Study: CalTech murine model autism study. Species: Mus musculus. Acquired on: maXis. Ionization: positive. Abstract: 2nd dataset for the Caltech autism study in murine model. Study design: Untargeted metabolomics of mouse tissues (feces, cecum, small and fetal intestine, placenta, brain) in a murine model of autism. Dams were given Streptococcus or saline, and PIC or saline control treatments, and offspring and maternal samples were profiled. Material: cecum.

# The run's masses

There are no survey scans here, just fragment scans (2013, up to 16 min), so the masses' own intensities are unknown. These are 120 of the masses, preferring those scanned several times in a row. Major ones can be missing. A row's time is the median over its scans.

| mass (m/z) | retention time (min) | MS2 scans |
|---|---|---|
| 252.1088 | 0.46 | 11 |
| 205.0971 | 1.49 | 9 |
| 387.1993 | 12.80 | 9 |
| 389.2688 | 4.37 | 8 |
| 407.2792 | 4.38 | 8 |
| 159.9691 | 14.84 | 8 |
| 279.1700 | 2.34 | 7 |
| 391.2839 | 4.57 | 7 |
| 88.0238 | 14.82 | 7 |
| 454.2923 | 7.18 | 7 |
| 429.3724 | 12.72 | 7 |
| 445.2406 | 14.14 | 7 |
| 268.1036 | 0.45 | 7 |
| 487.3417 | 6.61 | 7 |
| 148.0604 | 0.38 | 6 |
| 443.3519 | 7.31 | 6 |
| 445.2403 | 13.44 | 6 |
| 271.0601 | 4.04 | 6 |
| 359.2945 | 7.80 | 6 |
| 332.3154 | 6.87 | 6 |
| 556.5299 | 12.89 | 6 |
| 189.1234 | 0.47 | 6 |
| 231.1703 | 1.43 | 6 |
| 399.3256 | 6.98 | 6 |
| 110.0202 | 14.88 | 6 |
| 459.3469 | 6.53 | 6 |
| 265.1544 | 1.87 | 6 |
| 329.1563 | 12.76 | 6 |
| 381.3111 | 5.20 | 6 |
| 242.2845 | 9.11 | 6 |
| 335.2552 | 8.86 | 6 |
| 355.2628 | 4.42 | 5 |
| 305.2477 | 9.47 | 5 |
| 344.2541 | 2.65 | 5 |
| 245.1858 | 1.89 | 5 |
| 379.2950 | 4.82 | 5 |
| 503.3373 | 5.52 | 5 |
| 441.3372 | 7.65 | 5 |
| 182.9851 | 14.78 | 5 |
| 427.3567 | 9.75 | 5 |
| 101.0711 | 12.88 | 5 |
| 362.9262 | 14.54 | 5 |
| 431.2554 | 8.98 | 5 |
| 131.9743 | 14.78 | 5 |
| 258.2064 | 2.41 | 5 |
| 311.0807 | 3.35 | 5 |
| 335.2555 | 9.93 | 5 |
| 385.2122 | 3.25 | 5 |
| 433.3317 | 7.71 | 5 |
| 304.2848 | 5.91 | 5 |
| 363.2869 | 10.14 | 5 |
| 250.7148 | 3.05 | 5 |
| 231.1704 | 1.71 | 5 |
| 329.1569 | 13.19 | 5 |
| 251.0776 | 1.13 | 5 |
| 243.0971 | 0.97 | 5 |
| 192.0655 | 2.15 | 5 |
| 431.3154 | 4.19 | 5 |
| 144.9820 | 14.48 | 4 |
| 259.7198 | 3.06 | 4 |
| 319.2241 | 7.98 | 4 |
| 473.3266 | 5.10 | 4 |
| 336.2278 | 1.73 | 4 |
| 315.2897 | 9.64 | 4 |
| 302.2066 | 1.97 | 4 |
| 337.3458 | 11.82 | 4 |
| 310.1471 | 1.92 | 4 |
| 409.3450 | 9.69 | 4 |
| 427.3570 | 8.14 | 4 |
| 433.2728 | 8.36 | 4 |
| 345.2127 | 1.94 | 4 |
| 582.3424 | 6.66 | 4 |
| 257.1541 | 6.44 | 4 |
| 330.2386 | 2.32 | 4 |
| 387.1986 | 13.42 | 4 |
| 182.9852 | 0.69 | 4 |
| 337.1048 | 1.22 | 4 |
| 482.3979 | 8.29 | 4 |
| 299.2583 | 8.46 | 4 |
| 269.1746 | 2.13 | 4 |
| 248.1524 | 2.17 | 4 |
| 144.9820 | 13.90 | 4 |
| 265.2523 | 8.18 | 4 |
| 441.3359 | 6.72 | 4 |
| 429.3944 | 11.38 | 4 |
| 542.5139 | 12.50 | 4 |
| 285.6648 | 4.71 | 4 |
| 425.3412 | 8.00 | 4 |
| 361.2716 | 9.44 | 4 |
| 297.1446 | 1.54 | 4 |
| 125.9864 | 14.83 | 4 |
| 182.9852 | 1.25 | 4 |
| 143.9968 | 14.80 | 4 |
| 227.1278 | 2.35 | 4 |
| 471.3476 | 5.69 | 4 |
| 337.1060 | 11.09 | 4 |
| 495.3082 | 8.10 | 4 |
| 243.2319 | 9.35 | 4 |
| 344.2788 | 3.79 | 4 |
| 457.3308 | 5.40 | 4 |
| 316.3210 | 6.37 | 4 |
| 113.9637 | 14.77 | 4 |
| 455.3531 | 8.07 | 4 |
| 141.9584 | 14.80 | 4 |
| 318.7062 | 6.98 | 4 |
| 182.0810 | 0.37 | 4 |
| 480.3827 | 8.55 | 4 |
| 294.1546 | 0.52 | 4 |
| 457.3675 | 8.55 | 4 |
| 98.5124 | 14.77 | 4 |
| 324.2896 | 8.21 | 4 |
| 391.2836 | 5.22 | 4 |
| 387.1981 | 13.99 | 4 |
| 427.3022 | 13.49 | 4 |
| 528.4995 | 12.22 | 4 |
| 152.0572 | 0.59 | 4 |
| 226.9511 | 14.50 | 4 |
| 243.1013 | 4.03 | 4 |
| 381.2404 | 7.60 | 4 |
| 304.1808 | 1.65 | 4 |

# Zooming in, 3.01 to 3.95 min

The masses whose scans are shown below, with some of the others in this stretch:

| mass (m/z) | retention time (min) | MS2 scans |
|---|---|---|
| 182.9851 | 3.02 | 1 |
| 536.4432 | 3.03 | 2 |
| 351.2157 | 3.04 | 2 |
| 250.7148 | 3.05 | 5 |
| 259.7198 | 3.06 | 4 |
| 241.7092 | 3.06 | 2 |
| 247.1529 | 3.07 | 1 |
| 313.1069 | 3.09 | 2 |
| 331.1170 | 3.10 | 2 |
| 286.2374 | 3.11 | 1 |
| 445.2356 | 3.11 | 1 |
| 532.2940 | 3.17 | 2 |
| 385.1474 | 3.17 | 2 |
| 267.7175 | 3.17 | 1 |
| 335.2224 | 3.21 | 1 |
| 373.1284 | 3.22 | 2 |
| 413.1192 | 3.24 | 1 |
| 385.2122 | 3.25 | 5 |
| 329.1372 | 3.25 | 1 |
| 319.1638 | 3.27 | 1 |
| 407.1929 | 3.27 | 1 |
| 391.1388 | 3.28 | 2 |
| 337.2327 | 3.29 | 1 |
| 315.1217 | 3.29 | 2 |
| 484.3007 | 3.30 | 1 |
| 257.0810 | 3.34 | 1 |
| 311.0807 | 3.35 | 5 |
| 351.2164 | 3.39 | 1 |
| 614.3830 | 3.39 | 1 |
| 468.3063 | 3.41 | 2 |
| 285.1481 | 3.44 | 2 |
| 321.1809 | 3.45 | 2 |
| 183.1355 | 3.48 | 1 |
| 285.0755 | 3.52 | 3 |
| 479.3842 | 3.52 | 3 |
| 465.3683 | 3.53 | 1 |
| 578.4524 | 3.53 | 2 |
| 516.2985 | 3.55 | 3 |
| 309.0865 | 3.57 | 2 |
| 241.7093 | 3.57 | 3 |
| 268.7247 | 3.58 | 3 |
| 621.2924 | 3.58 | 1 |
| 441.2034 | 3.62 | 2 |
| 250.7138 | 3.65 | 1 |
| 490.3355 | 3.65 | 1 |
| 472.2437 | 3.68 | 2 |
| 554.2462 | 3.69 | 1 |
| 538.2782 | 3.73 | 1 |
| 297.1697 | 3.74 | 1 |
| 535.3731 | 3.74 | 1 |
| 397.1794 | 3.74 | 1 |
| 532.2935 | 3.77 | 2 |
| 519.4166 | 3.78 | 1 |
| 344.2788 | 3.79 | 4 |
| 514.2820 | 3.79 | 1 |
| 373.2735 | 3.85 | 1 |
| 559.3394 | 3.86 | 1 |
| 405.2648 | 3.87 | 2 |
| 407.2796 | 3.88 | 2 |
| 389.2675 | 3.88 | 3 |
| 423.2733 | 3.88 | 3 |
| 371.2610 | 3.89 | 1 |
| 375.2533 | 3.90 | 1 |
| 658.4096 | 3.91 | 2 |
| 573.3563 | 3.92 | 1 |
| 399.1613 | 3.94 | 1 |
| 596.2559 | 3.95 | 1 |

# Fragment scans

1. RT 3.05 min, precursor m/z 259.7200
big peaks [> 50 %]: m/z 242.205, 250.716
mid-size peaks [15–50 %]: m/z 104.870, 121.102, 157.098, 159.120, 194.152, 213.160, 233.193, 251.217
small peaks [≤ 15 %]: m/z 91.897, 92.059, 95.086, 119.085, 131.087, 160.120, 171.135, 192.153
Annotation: Formula: undetermined. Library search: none.

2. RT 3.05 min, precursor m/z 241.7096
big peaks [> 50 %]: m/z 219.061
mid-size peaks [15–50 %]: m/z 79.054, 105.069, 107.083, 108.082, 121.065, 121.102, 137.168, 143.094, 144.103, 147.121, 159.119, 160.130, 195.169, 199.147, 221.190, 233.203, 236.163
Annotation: Formula: undetermined. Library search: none.

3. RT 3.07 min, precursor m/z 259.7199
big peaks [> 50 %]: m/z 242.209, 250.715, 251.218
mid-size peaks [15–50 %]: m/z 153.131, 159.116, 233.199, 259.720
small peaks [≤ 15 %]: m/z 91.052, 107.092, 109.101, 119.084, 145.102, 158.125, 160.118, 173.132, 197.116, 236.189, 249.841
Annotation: Formula: undetermined. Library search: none.

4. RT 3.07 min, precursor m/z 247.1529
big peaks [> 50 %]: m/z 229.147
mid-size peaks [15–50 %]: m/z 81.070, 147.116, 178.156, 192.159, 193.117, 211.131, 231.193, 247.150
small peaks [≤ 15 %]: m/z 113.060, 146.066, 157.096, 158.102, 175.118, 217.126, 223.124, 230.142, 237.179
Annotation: Ion formula probably C12H23O5+. This scan alone may not settle the call. Some main peaks are unassigned, so the spectrum may be mixed.

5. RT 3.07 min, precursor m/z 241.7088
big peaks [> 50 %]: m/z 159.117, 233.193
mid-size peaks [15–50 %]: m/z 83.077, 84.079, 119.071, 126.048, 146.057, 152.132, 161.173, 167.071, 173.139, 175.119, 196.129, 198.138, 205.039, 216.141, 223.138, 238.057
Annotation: Formula: undetermined. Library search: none.

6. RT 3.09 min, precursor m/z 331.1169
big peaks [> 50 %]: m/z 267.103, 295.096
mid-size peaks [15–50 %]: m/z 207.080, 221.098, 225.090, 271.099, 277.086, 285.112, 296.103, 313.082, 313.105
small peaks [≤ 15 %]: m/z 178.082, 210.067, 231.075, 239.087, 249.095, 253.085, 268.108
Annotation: Ion C18H19O6+, likely [M+H]+ of C18H18O6; structure open. (p = 0.92).
Chance of each structure for C18H18O6 [M+H]+: O=C(O)CCc1ccc(O)c(-c2cc(CCC(=O)O)ccc2O)c1, p=0.07; CC(=CC(=O)O)c1cc(C(C)=CC(=O)O)cc(C(C)=CC(=O)O)c1, p=0.06; 2,2-bis(3-hydroxyphenyl)hexanedioic acid, O=C(O)CCCC(C(=O)O)(c1cccc(O)c1)c1cccc(O)c1, p=0.04; not listed, p=0.83
Peak formulas, by exact mass: 207.080 C15H11O+; 225.090 C15H13O2+; 253.085 C16H13O3+ (loss of C2H6O3); 267.103 C17H15O3+ (loss of CH2O2 + H2O); 277.086 C18H13O3+ (loss of 3 H2O); 285.112 C17H17O4+ (loss of CH2O2); 295.096 C18H15O4+ (loss of 2 H2O); 313.105 C18H17O5+ (loss of H2O)

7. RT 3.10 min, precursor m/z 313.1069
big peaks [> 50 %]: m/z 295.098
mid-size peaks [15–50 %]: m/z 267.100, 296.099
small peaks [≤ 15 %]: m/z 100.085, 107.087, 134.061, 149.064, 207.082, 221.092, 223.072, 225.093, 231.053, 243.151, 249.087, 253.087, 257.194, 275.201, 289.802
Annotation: Appears at about the same time as scan 6, and the two masses fit one molecule, C18H18O6, as [M+H]+ there and [M+H-H2O]+ here. The ion is then C18H17O5+.
Peak formulas, by exact mass: 107.087 C8H11+; 253.087 C16H13O3+ (loss of C2H4O2); 267.100 C17H15O3+ (loss of CH2O2); 295.098 C18H15O4+ (loss of H2O)

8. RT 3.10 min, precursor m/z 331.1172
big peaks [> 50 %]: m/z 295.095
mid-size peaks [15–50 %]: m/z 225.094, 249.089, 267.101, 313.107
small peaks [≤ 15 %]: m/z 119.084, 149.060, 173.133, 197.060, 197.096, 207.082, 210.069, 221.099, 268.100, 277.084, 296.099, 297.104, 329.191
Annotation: Ion C18H19O6+, likely [M+H]+ of C18H18O6; structure open. (p = 0.83).
Peak formulas, by exact mass: 119.084 C9H11+; 149.060 C9H9O2+; 197.060 C13H9O2+; 197.096 C14H13O+; 249.089 C17H13O2+; 267.101 C17H15O3+ (loss of CH2O2 + H2O); 277.084 C18H13O3+ (loss of 3 H2O); 295.095 C18H15O4+ (loss of 2 H2O); 313.107 C18H17O5+ (loss of H2O)

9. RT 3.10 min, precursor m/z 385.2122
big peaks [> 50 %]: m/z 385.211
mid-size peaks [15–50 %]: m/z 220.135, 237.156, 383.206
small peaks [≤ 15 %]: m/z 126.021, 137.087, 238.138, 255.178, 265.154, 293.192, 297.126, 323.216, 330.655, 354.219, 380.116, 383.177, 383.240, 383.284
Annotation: Ion formula probably C22H29N2O4+.

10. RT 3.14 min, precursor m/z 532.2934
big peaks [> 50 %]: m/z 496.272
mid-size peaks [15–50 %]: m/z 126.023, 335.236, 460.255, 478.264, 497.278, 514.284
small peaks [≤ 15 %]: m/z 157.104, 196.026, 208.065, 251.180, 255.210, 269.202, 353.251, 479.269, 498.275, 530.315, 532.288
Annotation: Ion C26H46NO8S+, likely [M+H]+ of C26H45NO8S; structure open. (p = 0.93). Class: Steroids and steroid derivatives.
Peak formulas, by exact mass: 126.023 C2H8NO3S+; 157.104 C9H17S+; 196.026 C5H10NO5S+; 208.065 C7H14NO4S+; 251.180 C19H23+; 255.210 C19H27+; 335.236 C24H31O+; 478.264 C26H40NO5S+ (loss of 3 H2O); 496.272 C26H42NO6S+ (loss of 2 H2O); 514.284 C26H44NO7S+ (loss of H2O); 532.288 C26H46NO8S+ precursor

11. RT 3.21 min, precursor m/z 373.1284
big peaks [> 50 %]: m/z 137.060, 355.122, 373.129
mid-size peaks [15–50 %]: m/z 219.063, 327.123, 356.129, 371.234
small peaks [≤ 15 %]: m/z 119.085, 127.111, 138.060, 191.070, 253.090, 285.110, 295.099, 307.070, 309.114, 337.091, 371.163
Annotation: Ion C20H21O7+, likely [M+H]+ of C20H20O7; structure open. (p = 0.81).
Chance of each structure for C20H20O7 [M+H]+: COc1cc(O)cc(C2OC(=O)C3C(c4cc(O)cc(OC)c4)OCC23)c1, p=0.14; COc1cc(CC2C(=O)OCC2c2cc(OC)c3c(c2)OCO3)ccc1O, p=0.05; not listed, p=0.81
Peak formulas, by exact mass: 119.085 C9H11+; 127.111 C8H15O+; 137.060 C8H9O2+; 191.070 C11H11O3+; 285.110 C17H17O4+ (loss of C3H4O3); 309.114 C19H17O4+ (loss of CH2O2 + H2O); 327.123 C19H19O5+ (loss of CH2O2); 373.129 C20H21O7+ precursor

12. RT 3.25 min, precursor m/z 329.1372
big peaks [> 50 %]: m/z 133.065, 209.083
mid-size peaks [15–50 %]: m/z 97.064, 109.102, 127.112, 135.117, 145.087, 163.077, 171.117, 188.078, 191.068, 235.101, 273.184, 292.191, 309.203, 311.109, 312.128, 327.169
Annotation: Ion formula probably C19H21O5+. Some main peaks are unassigned, so the spectrum may be mixed.

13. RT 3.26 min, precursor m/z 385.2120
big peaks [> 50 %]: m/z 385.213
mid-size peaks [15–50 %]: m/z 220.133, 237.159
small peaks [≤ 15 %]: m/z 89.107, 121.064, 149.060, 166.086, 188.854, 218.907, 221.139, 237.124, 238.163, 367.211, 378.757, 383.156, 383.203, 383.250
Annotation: Ion formula C22H29N2O4+; adduct and structure open. (p = 0.99).
Peak formulas, by exact mass: 89.107 C4H13N2+; 121.064 C8H9O+; 149.060 C9H9O2+; 166.086 C9H12NO2+; 220.133 C13H18NO2+; 237.124 C12H17N2O3+; 237.159 C13H21N2O2+; 385.213 C22H29N2O4+ precursor

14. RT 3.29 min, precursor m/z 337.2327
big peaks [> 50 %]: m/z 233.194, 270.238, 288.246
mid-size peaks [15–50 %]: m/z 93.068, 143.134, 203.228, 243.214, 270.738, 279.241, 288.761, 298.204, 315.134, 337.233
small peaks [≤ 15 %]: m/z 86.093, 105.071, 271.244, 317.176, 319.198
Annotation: Formula: undetermined. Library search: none.

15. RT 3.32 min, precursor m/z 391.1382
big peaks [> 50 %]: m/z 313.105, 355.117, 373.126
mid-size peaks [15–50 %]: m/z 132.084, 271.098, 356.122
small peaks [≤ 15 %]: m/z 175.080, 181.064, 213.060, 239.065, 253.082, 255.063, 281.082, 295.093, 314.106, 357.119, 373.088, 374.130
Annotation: Ion C20H23O8+, likely [M+H]+ of C20H22O8; structure open. (p = 0.81).
Chance of each structure for C20H22O8 [M+H]+: COc1cc(CCC(=O)O)cc(-c2cc(CCC(=O)O)cc(OC)c2O)c1O, p=0.30; COc1ccc(-c2c(CCC(=O)O)cc(OC)c(OC)c2OC)c(C(=O)O)c1, p=0.04; not listed, p=0.66
Peak formulas, by exact mass: 181.064 C13H9O+; 213.060 C6H13O8+; 255.063 C15H11O4+; 271.098 C16H15O4+; 281.082 C17H13O4+; 313.105 C18H17O5+ (loss of C2H6O3); 355.117 C20H19O6+ (loss of 2 H2O); 373.126 C20H21O7+ (loss of H2O)

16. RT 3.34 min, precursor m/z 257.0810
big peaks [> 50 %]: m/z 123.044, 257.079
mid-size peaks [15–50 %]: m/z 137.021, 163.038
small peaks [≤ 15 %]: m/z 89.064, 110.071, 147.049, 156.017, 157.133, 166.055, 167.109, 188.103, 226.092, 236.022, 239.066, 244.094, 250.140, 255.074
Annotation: Tentatively Dihydrodaidzein, O=C1c2ccc(O)cc2OCC1c1ccc(O)cc1 or a related isomer (C15H12O4, [M+H]+).

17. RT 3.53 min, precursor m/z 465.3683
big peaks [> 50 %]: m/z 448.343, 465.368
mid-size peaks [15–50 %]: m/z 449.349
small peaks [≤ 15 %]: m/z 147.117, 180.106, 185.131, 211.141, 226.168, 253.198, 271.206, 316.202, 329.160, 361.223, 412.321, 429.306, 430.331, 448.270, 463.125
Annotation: Ion formula probably C27H49N2O4+. (p = 0.81).
Peak formulas, by exact mass: 147.117 C11H15+; 185.131 C14H17+; 412.321 C27H42NO2+ (loss of 2 H2O + NH3); 430.331 C27H44NO3+ (loss of H2O + NH3); 448.343 C27H46NO4+ (loss of NH3); 465.368 C27H49N2O4+ precursor

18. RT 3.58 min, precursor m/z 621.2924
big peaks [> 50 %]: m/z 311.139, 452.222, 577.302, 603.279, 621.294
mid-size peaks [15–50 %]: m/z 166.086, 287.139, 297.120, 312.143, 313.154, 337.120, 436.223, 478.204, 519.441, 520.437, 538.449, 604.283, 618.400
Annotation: Ion C33H41N4O8+, likely [M+H]+ of C33H40N4O8; structure open. (p = 0.94).
Peak formulas, by exact mass: 166.086 C9H12NO2+; 287.139 C16H19N2O3+; 297.120 C12H17N4O5+; 311.139 C18H19N2O3+; 313.154 C18H21N2O3+; 452.222 C30H30NO3+; 577.302 C32H41N4O6+ (loss of CO2); 603.279 C33H39N4O7+ (loss of H2O); 621.294 C33H41N4O8+ precursor

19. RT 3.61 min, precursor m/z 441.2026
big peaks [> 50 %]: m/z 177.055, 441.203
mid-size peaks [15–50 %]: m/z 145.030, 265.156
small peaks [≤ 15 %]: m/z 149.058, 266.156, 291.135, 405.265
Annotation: Level 3: C24H28N2O6 | [M+H]+ | Diferuloyl putrescine or isomer | O(C)c1cc(C=CC(=O)NCCCCNC(=O)C=Cc2ccc(O)c(OC)c2)ccc1O. Class: Benzenoids > Phenols.
Peak formulas, by exact mass: 149.058 C9H9O2+; 177.055 C10H9O3+; 265.156 C19H21O+; 291.135 C15H19N2O4+; 441.203 C24H29N2O6+ precursor

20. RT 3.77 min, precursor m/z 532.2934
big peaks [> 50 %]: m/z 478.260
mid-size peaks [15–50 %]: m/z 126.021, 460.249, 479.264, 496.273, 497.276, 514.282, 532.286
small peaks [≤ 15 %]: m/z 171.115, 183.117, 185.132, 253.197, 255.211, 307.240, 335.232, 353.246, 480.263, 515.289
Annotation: Tentatively CC(CC(O)C(=O)NCCS(=O)(=O)O)C1CCC2C3C(O)CC4CC(O)CCC4(C)C3CC(O)C12C or a related isomer (C26H45NO8S, [M+H]+). (p = 0.51). Class: Steroids and steroid derivatives.
Chance of each structure for C26H45NO8S [M+H]+: CC(CC(O)C(=O)NCCS(=O)(=O)O)C1CCC2C3C(O)CC4CC(O)CCC4(C)C3CC(O)C12C, p=0.16; CC(CC(O)C(=O)NCCS(=O)(=O)O)C1CC(O)C2C3C(O)CC4CC(O)CCC4(C)C3CCC12C, p=0.03; not listed, p=0.81
Peak formulas, by exact mass: 126.021 C2H8NO3S+; 183.117 C14H15+; 185.132 C14H17+; 253.197 C16H29S+; 255.211 C19H27+; 307.240 C23H31+; 353.246 C24H33O2+; 460.249 C26H38NO4S+; 478.260 C26H40NO5S+ (loss of 3 H2O); 496.273 C26H42NO6S+ (loss of 2 H2O); 514.282 C26H44NO7S+ (loss of H2O)

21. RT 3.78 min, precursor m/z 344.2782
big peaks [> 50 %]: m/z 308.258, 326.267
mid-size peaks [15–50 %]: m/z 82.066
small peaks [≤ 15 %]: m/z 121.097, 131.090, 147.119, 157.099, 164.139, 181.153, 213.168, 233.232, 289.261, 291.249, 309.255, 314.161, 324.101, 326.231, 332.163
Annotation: Ion formula C19H38NO4+; adduct and structure open. (p = 0.93).
Peak formulas, by exact mass: 82.066 C5H8N+; 308.258 C19H34NO2+ (loss of 2 H2O); 326.267 C19H36NO3+ (loss of H2O)

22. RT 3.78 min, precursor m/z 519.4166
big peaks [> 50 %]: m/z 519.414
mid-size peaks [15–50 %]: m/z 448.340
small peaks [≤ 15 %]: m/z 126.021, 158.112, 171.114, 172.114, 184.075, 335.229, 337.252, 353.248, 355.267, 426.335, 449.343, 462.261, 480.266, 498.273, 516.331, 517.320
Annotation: Formula: undetermined. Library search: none.

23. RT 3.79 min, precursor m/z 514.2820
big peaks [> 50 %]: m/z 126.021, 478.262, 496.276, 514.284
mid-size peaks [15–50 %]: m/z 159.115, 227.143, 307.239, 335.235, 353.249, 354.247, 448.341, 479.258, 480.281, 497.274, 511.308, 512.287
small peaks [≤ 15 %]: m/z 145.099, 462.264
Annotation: Appears at about the same time as scan 20, and together they fit one molecule, C26H45NO8S, as [M+H]+ there and [M+H-H2O]+ here. So this ion is probably C26H44NO7S+.
Chance of each structure for C26H43NO7S [M+H]+: CC(CCC(=O)NCCS(=O)(=O)O)C1CCC2C3C(=O)C(O)C4CC(O)CCC4(C)C3CCC12C (in silico), p=0.11; 7-oxo-taurodeoxycholate, CC(CCC(=O)NCCS(=O)(=O)O)C1CCC2C3C(=O)CC4CC(O)CCC4(C)C3CC(O)C12C, p=0.09; not listed, p=0.80
Peak formulas, by exact mass: 126.021 C2H8NO3S+; 227.143 C16H19O+; 307.239 C23H31+; 335.235 C24H31O+; 478.262 C26H40NO5S+ (loss of 2 H2O); 496.276 C26H42NO6S+ (loss of H2O); 514.284 C26H44NO7S+ precursor

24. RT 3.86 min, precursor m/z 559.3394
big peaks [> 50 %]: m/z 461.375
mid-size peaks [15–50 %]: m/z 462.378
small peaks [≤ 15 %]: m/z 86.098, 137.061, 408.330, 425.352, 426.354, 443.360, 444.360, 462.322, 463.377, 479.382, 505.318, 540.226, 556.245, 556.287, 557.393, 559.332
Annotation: Ion C28H51N2O7S+, likely [M+H]+ of C28H50N2O7S; structure open. (p = 0.88).
Chance of each structure for C28H50N2O7S [M+H]+: CC(CCC(=O)NCCCCN)C1CCC2C3C(O)CC4CC(OS(=O)(=O)O)CCC4(C)C3CC(O)C12C (in silico), p=0.17; CC(CCC(=O)NCCCCN)C1CCC2C3C(O)CC4CC(O)CCC4(C)C3CC(OS(=O)(=O)O)C12C (in silico), p=0.04; CC(CCC(=O)NCCCCN)C1CCC2C3C(OS(=O)(=O)O)CC4CC(O)CCC4(C)C3CC(O)C12C (in silico), p=0.03; not listed, p=0.76
Peak formulas, by exact mass: 425.352 C25H49N2OS+; 461.375 C28H49N2O3+ (loss of H2O4S); 479.382 C28H51N2O4+ (loss of SO3)

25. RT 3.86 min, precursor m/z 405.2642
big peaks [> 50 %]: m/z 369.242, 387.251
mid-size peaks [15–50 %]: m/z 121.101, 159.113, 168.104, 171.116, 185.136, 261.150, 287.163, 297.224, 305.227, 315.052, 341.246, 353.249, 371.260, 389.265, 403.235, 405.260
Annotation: Ion formula C24H37O5+; adduct and structure open. (p = 0.96). Class: Steroids and steroid derivatives.
Peak formulas, by exact mass: 121.101 C9H13+; 171.116 C13H15+; 261.150 C16H21O3+; 287.163 C18H23O3+; 305.227 C23H29+; 341.246 C23H33O2+ (loss of CH2O2 + H2O); 369.242 C24H33O3+ (loss of 2 H2O); 387.251 C24H35O4+ (loss of H2O); 405.260 C24H37O5+ precursor

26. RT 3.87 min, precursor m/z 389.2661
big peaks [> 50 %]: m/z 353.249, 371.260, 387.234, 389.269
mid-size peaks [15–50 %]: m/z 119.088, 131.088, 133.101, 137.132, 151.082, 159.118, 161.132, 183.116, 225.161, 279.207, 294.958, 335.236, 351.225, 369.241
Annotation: Ion formula C24H37O4+; adduct and structure open. This scan alone may not settle the call.

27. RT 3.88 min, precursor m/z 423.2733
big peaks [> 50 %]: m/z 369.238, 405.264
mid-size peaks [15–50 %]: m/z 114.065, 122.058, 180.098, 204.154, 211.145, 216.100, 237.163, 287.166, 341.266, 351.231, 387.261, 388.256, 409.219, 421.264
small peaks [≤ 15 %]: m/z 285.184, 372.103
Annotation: Ion formula probably C24H39O6+.

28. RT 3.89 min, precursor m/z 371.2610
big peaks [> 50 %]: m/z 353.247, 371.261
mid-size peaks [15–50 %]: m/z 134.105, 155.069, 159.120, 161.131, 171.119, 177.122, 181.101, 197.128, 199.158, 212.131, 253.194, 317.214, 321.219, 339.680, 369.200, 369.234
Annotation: Formula: undetermined. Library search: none.

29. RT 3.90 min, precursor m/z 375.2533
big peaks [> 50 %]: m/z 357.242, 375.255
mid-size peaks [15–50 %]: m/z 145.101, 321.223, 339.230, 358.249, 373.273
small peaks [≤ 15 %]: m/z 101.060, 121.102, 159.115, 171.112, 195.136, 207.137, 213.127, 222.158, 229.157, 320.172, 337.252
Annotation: Ion formula probably C23H35O4+. (p = 0.88).
Peak formulas, by exact mass: 101.060 C5H9O2+; 145.101 C11H13+; 159.115 C12H15+; 207.137 C13H19O2+; 213.127 C15H17O+; 229.157 C16H21O+; 321.223 C23H29O+ (loss of 3 H2O); 339.230 C23H31O2+ (loss of 2 H2O); 357.242 C23H33O3+ (loss of H2O); 375.255 C23H35O4+ precursor

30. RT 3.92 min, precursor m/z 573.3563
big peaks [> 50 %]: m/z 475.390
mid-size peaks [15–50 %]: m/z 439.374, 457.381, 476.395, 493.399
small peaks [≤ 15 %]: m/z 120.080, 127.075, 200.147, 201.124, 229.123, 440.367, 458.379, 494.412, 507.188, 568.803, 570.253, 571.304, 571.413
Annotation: Ion C29H53N2O7S+, likely [M+H]+ of C29H52N2O7S; structure open. (p = 0.90). Class: Steroids and steroid derivatives. This scan alone may not settle the call.
Chance of each structure for C29H52N2O7S [M+H]+: CC(CCC(=O)NCCCCCN)C1CCC2C3C(O)CC4CC(OS(=O)(=O)O)CCC4(C)C3CC(O)C12C (in silico), p=0.13; not listed, p=0.87
Peak formulas, by exact mass: 120.080 C8H10N+; 127.075 C7H11O2+; 200.147 C11H22NS+; 201.124 C9H17N2O3+; 229.123 C15H17O2+; 439.374 C27H51O4+; 457.381 C26H53N2O2S+; 475.390 C29H51N2O3+ (loss of H2O4S); 493.399 C29H53N2O4+ (loss of SO3)

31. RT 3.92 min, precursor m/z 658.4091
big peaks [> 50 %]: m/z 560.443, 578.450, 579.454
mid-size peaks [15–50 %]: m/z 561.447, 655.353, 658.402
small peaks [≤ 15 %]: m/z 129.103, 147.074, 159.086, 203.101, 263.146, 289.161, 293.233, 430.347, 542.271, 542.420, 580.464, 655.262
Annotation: Mass differences fit SO3 to 578.450. Low-mass fragments fit 129.103 C6H13N2O+. Formula: undetermined. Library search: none.

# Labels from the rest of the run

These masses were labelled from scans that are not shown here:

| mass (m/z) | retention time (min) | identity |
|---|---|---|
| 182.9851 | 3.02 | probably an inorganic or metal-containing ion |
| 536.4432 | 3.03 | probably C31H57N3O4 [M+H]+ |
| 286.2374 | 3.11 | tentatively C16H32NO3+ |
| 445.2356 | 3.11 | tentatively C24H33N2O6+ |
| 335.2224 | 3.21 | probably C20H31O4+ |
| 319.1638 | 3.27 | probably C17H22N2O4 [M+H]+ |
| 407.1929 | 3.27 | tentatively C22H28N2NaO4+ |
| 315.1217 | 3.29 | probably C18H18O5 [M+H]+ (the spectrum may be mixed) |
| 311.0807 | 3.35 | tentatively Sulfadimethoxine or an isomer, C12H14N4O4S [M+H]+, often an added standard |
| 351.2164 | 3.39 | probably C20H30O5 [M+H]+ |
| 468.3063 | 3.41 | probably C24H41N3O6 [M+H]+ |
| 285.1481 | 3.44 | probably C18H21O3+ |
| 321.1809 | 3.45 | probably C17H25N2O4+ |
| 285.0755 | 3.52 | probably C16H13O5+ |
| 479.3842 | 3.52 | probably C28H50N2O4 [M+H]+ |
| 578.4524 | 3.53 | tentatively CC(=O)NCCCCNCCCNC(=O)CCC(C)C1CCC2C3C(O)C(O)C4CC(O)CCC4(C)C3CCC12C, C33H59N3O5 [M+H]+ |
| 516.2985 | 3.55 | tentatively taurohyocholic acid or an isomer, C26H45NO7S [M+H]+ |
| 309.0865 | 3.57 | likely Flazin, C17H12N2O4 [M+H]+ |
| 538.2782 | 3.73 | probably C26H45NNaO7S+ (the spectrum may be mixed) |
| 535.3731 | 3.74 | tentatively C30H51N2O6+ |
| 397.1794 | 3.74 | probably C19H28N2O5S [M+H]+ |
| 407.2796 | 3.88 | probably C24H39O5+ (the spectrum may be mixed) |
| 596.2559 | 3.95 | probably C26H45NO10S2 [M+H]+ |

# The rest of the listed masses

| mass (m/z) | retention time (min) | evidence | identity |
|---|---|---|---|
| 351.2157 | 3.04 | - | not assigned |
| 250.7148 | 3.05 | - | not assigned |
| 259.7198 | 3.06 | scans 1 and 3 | not assigned |
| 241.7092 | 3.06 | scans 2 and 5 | not assigned |
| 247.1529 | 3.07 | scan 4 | tentatively C12H23O5+ (the spectrum may be mixed) |
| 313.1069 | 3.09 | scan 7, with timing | probably [M+H-H2O]+ of the molecule that gives 331.1170 (C18H18O6) |
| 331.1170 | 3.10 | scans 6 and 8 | probably C18H18O6 [M+H]+ |
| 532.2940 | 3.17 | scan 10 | probably C26H45NO8S [M+H]+ |
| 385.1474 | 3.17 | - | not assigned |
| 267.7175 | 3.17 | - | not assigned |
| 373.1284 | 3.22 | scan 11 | probably C20H20O7 [M+H]+ |
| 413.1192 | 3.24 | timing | probably [M+Na]+ of the molecule that gives 391.1388 (C20H22O8) |
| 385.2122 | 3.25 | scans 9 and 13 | tentatively C22H29N2O4+ |
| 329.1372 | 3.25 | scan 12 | tentatively C19H21O5+ (the spectrum may be mixed) |
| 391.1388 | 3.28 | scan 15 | probably C20H22O8 [M+H]+ |
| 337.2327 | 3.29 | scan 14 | not assigned |
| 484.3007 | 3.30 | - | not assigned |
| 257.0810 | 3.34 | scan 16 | tentatively Dihydrodaidzein or an isomer, C15H12O4 [M+H]+ |
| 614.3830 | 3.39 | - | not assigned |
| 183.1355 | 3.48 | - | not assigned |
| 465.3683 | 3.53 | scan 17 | tentatively C27H49N2O4+ |
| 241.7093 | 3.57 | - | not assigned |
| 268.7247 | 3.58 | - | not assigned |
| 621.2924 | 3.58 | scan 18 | probably C33H40N4O8 [M+H]+ |
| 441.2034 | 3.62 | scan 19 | tentatively Diferuloyl putrescine or an isomer, C24H28N2O6 [M+H]+ |
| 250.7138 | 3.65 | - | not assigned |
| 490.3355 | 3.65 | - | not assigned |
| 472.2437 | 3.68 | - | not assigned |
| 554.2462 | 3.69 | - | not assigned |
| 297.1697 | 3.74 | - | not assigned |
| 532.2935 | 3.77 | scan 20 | tentatively CC(CC(O)C(=O)NCCS(=O)(=O)O)C1CCC2C3C(O)CC4CC(O)CCC4(C)C3CC(O)C12C or an isomer, C26H45NO8S [M+H]+ |
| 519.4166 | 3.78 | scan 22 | not assigned |
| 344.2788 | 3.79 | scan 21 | C19H38NO4+ |
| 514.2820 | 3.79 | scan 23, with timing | probably [M+H-H2O]+ of the molecule that gives 532.2935 (C26H45NO8S) |
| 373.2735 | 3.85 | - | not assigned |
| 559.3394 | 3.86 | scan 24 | probably C28H50N2O7S [M+H]+ |
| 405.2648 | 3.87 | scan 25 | C24H37O5+ |
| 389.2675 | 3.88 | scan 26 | probably C24H37O4+ |
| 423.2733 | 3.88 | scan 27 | tentatively C24H39O6+ |
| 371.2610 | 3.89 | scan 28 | not assigned |
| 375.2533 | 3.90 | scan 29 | tentatively C23H35O4+ |
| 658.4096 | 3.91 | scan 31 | not assigned |
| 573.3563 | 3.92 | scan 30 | probably C29H52N2O7S [M+H]+ |
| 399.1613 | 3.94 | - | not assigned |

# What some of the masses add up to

- At 3.10 min, 2 masses probably come from one molecule, C18H18O6: 331.1170 [M+H]+ and 313.1069 [M+H-H2O]+.
- At 3.28 min, 2 masses probably come from one molecule, C20H22O8: 391.1388 [M+H]+ and 413.1192 [M+Na]+.
- At 3.77 min, 2 masses probably come from one molecule, tentatively CC(CC(O)C(=O)NCCS(=O)(=O)O)C1CCC2C3C(O)CC4CC(O)CCC4(C)C3CC(O)C12C or an isomer (C26H45NO8S): 532.2935 [M+H]+ and 514.2820 [M+H-H2O]+.